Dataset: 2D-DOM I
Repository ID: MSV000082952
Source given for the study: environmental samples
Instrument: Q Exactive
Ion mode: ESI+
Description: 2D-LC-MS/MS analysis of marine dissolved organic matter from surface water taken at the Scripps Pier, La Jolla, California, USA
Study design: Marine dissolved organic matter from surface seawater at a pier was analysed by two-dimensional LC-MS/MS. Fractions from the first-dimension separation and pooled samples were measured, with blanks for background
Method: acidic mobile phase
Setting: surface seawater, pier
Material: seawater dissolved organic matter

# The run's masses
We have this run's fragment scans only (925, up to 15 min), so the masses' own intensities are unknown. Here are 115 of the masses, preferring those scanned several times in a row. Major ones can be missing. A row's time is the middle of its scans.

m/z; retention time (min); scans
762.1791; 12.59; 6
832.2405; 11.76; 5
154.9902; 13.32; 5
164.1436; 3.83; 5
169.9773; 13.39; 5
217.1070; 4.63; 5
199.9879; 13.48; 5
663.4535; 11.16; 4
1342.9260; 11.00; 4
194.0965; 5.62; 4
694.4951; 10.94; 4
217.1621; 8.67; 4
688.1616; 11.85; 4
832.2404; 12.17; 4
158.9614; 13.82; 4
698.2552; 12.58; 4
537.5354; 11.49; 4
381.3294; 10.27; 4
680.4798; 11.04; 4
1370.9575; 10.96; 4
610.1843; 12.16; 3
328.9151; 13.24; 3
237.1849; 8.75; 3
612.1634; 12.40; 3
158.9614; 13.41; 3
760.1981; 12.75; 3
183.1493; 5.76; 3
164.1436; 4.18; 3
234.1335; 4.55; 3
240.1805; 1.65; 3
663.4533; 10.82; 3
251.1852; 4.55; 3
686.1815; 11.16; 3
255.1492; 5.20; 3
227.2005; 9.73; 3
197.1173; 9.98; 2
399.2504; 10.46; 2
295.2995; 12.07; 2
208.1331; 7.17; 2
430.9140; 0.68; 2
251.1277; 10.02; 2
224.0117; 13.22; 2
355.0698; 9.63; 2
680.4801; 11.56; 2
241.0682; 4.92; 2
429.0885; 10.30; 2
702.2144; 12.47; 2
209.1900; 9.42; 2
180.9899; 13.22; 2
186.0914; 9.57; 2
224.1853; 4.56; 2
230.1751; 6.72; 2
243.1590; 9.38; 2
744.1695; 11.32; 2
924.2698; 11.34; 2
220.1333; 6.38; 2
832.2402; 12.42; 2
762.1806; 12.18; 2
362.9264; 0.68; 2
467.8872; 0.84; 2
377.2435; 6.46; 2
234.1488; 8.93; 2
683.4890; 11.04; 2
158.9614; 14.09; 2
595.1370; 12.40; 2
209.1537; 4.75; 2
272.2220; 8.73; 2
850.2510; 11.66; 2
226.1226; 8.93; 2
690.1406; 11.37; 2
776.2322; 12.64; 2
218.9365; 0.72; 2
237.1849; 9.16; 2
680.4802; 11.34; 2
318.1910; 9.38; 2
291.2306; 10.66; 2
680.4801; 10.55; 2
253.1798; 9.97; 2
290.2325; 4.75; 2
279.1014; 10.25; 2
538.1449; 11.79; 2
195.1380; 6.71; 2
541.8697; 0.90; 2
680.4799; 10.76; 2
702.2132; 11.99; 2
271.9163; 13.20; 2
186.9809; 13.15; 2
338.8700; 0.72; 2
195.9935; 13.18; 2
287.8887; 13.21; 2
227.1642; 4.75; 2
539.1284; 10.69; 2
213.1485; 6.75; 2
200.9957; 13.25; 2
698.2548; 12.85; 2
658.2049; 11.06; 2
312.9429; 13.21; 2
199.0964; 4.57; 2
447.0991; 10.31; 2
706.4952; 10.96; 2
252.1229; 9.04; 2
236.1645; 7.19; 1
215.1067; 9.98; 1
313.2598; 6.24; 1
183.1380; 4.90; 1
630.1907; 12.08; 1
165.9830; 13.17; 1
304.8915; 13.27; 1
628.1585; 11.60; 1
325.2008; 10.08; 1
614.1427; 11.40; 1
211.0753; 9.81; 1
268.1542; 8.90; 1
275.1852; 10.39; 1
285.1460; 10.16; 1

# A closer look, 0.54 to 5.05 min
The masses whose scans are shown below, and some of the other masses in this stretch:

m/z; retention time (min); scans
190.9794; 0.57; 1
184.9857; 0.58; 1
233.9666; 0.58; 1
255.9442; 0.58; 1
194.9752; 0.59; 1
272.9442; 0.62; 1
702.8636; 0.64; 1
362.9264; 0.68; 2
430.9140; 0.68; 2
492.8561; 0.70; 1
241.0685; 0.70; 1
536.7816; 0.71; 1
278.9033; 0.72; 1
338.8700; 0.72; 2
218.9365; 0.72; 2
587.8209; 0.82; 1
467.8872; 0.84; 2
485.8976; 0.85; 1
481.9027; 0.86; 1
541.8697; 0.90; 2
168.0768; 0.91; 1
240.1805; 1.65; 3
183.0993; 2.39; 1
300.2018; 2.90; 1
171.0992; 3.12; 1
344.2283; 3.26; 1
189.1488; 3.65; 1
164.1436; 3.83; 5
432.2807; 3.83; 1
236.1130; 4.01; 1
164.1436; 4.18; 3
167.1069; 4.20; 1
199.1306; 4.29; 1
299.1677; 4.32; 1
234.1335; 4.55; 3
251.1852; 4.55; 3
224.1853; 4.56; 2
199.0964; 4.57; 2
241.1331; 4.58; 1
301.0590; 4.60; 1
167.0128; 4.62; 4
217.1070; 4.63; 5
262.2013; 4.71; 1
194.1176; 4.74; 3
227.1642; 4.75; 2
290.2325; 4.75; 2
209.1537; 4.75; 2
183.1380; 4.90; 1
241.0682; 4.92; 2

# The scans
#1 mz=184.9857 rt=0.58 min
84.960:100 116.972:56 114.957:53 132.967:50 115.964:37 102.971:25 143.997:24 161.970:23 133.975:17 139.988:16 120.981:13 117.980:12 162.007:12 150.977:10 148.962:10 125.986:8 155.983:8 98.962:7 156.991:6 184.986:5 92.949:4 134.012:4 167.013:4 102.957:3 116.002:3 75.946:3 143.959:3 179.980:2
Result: Likely inorganic or metal-containing ion. Confidence 0.80.

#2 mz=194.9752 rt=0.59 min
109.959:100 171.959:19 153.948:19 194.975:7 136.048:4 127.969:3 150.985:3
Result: Likely inorganic or metal-containing ion. Confidence 0.80.

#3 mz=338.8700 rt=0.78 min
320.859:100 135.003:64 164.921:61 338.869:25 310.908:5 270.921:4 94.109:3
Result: Likely inorganic or metal-containing ion. This scan alone may not settle the call. Confidence 0.78.

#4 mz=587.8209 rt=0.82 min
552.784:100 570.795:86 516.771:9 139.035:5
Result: Likely inorganic or metal-containing ion. Confidence 0.65.

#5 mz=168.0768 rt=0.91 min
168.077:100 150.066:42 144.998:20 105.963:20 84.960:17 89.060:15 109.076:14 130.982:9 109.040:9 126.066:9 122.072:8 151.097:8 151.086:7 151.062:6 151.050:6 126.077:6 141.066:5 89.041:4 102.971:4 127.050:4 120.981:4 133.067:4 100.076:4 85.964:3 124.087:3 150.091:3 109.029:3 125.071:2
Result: Neutral losses: NH3 to 151.050, H2O to 150.066, C2H2O to 126.066, CH2O2 to 122.072. Fragment formulas: 150.066 C7H8N3O+, 109.076 C6H9N2+, 109.040 C5H5N2O+. C7H10N3O2+; most likely C7H9N3O2 as [M+H]+. No structure assigned.

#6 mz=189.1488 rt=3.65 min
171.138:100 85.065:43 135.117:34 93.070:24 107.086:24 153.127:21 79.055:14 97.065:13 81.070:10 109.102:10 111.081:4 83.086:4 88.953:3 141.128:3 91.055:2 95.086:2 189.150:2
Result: Fragments: 171.138 C10H19O2+, 135.117 C10H15+, 85.065 C5H9O+. C10H21O3+; most likely C10H20O3 as [M+H]+. No structure assigned. Confidence 0.97.

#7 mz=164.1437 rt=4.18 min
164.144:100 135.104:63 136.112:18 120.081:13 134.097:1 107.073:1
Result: Assigned ions: 136.112 C9H14N+, 120.081 C8H10N+. C11H18N+; most likely C11H17N as [M+H]+. No structure assigned. Confidence 0.97.
Ranked candidates for C11H17N [M+H]+:
N,N-diethyl-3-methylaniline, CCN(CC)c1cccc(C)c1 (48%)
N,N-diethyl-4-methylaniline, CCN(CC)c1ccc(C)cc1 (4%)
other (48%)

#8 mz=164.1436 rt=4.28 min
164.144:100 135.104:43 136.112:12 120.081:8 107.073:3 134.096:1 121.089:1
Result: Assigned ions: 136.112 C9H14N+, 120.081 C8H10N+. C11H18N+; most likely C11H17N as [M+H]+. No structure assigned. Confidence 0.97. Class: Benzene and substituted derivatives.
Ranked candidates for C11H17N [M+H]+:
N,N-diethyl-3-methylaniline, CCN(CC)c1cccc(C)c1 (48%)
N,N-diethyl-4-methylaniline, CCN(CC)c1ccc(C)cc1 (4%)
other (48%)

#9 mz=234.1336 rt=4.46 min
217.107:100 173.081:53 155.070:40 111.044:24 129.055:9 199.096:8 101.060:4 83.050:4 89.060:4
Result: Fragments: 217.107 C10H17O5+, 173.081 C8H13O4+. Ion formula C10H20NO5+; adduct and structure open. Confidence 1.00.

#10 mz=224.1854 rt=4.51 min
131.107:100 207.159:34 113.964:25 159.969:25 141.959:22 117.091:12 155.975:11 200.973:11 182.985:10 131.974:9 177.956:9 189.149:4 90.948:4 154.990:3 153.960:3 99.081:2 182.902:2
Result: Assigned ions: 207.159 C10H23O4+, 131.107 C7H15O2+. C10H26NO4+; most likely C10H22O4 as [M+NH4]+. No structure assigned. Confidence 0.99.
Ranked candidates for C10H22O4 [M+NH4]+:
COCC(C)OCC(C)OCC(C)O (14%)
3-[3-(3-methoxypropoxy)propoxy]propan-1-ol, COCCCOCCCOCCCO (5%)
other (81%)

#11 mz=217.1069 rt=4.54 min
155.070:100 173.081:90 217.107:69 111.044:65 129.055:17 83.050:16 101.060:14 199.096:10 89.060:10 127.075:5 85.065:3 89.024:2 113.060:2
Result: Fragments: 173.081 C8H13O4+, 155.070 C8H11O3+, 111.044 C6H7O2+. Ion formula C10H17O5+; adduct and structure open. Confidence 0.99.

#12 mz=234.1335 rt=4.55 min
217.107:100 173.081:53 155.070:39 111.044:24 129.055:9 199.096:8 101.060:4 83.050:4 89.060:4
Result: Peaks explained: 217.107 C10H17O5+, 173.081 C8H13O4+, 155.070 C8H11O3+, 111.044 C6H7O2+. Ion formula C10H20NO5+; adduct and structure open. Confidence 1.00.

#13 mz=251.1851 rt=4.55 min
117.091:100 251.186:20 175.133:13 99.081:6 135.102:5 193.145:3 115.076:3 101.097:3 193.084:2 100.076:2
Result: Peaks explained: 175.133 C9H19O3+, 135.102 C6H15O3+, 117.091 C6H13O2+, 99.081 C6H11O+. C12H27O5+; most likely C12H26O5 as [M+H]+. No structure assigned. Confidence 1.00.
Ranked candidates for C12H26O5 [M+H]+:
CC(O)COCC(C)OC(C)COCC(C)O (29%)
Tetrapropylene glycol, CC(O)COC(C)COC(C)COC(C)CO (18%)
CC(O)COC(C)COCC(C)OCC(C)O (17%)
1-[2-[2-(2-hydroxypropoxy)propoxy]propoxy]propan-2-ol, CC(O)COCC(C)OCC(C)OCC(C)O (9%)
3-[3-[3-(3-hydroxypropoxy)propoxy]propoxy]propan-1-ol, OCCCOCCCOCCCOCCCO (9%)
other (18%)

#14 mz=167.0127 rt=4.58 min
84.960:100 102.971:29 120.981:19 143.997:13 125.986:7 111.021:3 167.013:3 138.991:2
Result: Likely inorganic or metal-containing ion. Confidence 0.80.

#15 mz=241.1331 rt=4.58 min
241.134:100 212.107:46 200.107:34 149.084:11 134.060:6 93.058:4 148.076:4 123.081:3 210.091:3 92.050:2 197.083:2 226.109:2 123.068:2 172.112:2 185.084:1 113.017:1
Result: Peaks explained: 212.107 C14H14NO+, 200.107 C13H14NO+, 134.060 C8H8NO+. Tentative composition C15H17N2O+. Confidence 0.77.

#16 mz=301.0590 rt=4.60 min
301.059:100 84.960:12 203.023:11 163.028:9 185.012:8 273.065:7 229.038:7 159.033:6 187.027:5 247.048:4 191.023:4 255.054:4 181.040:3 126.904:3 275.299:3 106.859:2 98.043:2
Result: Likely metal adduct ion. Confidence 0.79.

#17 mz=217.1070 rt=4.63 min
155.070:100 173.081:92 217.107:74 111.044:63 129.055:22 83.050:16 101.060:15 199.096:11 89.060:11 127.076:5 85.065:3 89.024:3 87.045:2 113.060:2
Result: Ion formula C10H17O5+; adduct and structure open. Confidence 0.99.

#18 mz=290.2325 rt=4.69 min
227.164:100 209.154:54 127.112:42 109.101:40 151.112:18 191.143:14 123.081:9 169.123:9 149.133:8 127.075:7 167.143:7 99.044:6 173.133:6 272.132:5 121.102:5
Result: Fragments: 227.164 C13H23O3+, 209.154 C13H21O2+. Tentative composition C15H32NO4+. Confidence 0.85.

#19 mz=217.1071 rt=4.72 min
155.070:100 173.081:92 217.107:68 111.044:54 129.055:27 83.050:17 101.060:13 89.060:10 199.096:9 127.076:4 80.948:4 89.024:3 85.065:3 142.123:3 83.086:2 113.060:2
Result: Assigned product ions: 173.081 C8H13O4+, 155.070 C8H11O3+, 129.055 C6H9O3+, 111.044 C6H7O2+. Ion formula C10H17O5+; adduct and structure open. Confidence 0.99.

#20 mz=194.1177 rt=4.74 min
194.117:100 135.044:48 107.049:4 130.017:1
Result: Ion formula C11H16NO2+; adduct and structure open. Confidence 0.99.

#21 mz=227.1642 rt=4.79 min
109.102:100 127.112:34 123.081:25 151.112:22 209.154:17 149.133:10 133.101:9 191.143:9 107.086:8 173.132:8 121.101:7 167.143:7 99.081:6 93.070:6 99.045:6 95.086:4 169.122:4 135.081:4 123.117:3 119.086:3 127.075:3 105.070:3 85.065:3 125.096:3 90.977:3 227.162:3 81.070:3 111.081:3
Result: Peaks explained: 209.154 C13H21O2+, 151.112 C10H15O+, 149.133 C11H17+, 127.112 C8H15O+, 123.081 C8H11O+, 109.102 C8H13+. Ion formula C13H23O3+; adduct and structure open. Confidence 1.00.

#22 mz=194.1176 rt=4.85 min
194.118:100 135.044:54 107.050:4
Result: Fragments: 135.044 C8H7O2+, 107.050 C7H7O+. Ion formula C11H16NO2+; adduct and structure open. Confidence 0.99.

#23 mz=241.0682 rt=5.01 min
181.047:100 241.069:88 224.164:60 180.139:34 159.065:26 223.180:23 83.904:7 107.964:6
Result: Fragment formulas: 181.047 C7H10NaO4+, 159.065 C7H11O4+. triacetin, CC(=O)OCC(COC(C)=O)OC(C)=O or a close isomer (C9H14O6, [M+Na]+). Confidence 0.98.

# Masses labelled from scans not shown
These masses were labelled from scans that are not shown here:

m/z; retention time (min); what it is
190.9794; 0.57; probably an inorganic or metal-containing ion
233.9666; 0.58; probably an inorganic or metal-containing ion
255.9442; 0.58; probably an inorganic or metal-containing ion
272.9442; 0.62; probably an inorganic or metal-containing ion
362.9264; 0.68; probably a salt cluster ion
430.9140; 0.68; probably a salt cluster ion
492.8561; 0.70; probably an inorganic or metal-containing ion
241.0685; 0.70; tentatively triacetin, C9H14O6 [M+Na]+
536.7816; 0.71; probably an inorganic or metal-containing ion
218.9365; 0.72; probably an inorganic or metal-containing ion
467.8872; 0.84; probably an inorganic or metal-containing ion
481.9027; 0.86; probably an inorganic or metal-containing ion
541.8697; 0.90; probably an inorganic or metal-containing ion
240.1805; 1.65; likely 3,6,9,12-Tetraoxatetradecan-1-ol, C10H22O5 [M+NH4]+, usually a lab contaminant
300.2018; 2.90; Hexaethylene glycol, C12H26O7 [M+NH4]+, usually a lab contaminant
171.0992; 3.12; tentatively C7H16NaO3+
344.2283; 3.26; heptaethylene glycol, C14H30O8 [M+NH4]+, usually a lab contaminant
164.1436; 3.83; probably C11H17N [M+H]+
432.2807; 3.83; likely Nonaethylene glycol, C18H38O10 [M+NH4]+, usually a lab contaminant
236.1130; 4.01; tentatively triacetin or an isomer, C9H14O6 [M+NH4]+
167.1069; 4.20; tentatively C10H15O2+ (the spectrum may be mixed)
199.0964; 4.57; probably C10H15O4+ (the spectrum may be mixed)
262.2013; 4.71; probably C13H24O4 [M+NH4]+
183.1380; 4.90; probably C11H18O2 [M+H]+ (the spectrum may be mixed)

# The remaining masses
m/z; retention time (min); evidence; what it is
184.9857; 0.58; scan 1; probably an inorganic or metal-containing ion
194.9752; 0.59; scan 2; probably an inorganic or metal-containing ion
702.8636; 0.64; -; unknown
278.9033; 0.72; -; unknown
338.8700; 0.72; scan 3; probably an inorganic or metal-containing ion
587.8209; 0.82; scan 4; probably an inorganic or metal-containing ion
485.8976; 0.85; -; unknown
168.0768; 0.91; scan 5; probably C7H9N3O2 [M+H]+
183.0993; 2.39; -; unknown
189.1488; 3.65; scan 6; probably C10H20O3 [M+H]+
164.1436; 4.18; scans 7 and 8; probably C11H17N [M+H]+
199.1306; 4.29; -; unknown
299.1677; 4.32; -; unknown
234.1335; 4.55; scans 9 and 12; C10H20NO5+
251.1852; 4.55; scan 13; probably C12H26O5 [M+H]+
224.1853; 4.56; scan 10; probably C10H22O4 [M+NH4]+
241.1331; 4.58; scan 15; tentatively C15H17N2O+
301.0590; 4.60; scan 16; probably a metal adduct ion
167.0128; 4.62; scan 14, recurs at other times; probably an inorganic or metal-containing ion (perhaps background, or a peak's tail)
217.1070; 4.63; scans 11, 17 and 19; C10H17O5+
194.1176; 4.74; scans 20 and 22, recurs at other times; C11H16NO2+ (perhaps background, or a peak's tail)
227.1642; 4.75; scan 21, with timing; probably [M+H-H2O]+ of the molecule that gives 262.2013 (C13H24O4)
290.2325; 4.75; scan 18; tentatively C15H32NO4+
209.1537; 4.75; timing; probably [M+H-2H2O]+ of the molecule that gives 262.2013 (C13H24O4)
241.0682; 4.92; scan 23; triacetin or an isomer, C9H14O6 [M+Na]+

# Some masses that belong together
- At 4.71 min, 3 masses probably come from one molecule, C13H24O4: 262.2013 [M+NH4]+, 227.1642 [M+H-H2O]+ and 209.1537 [M+H-2H2O]+.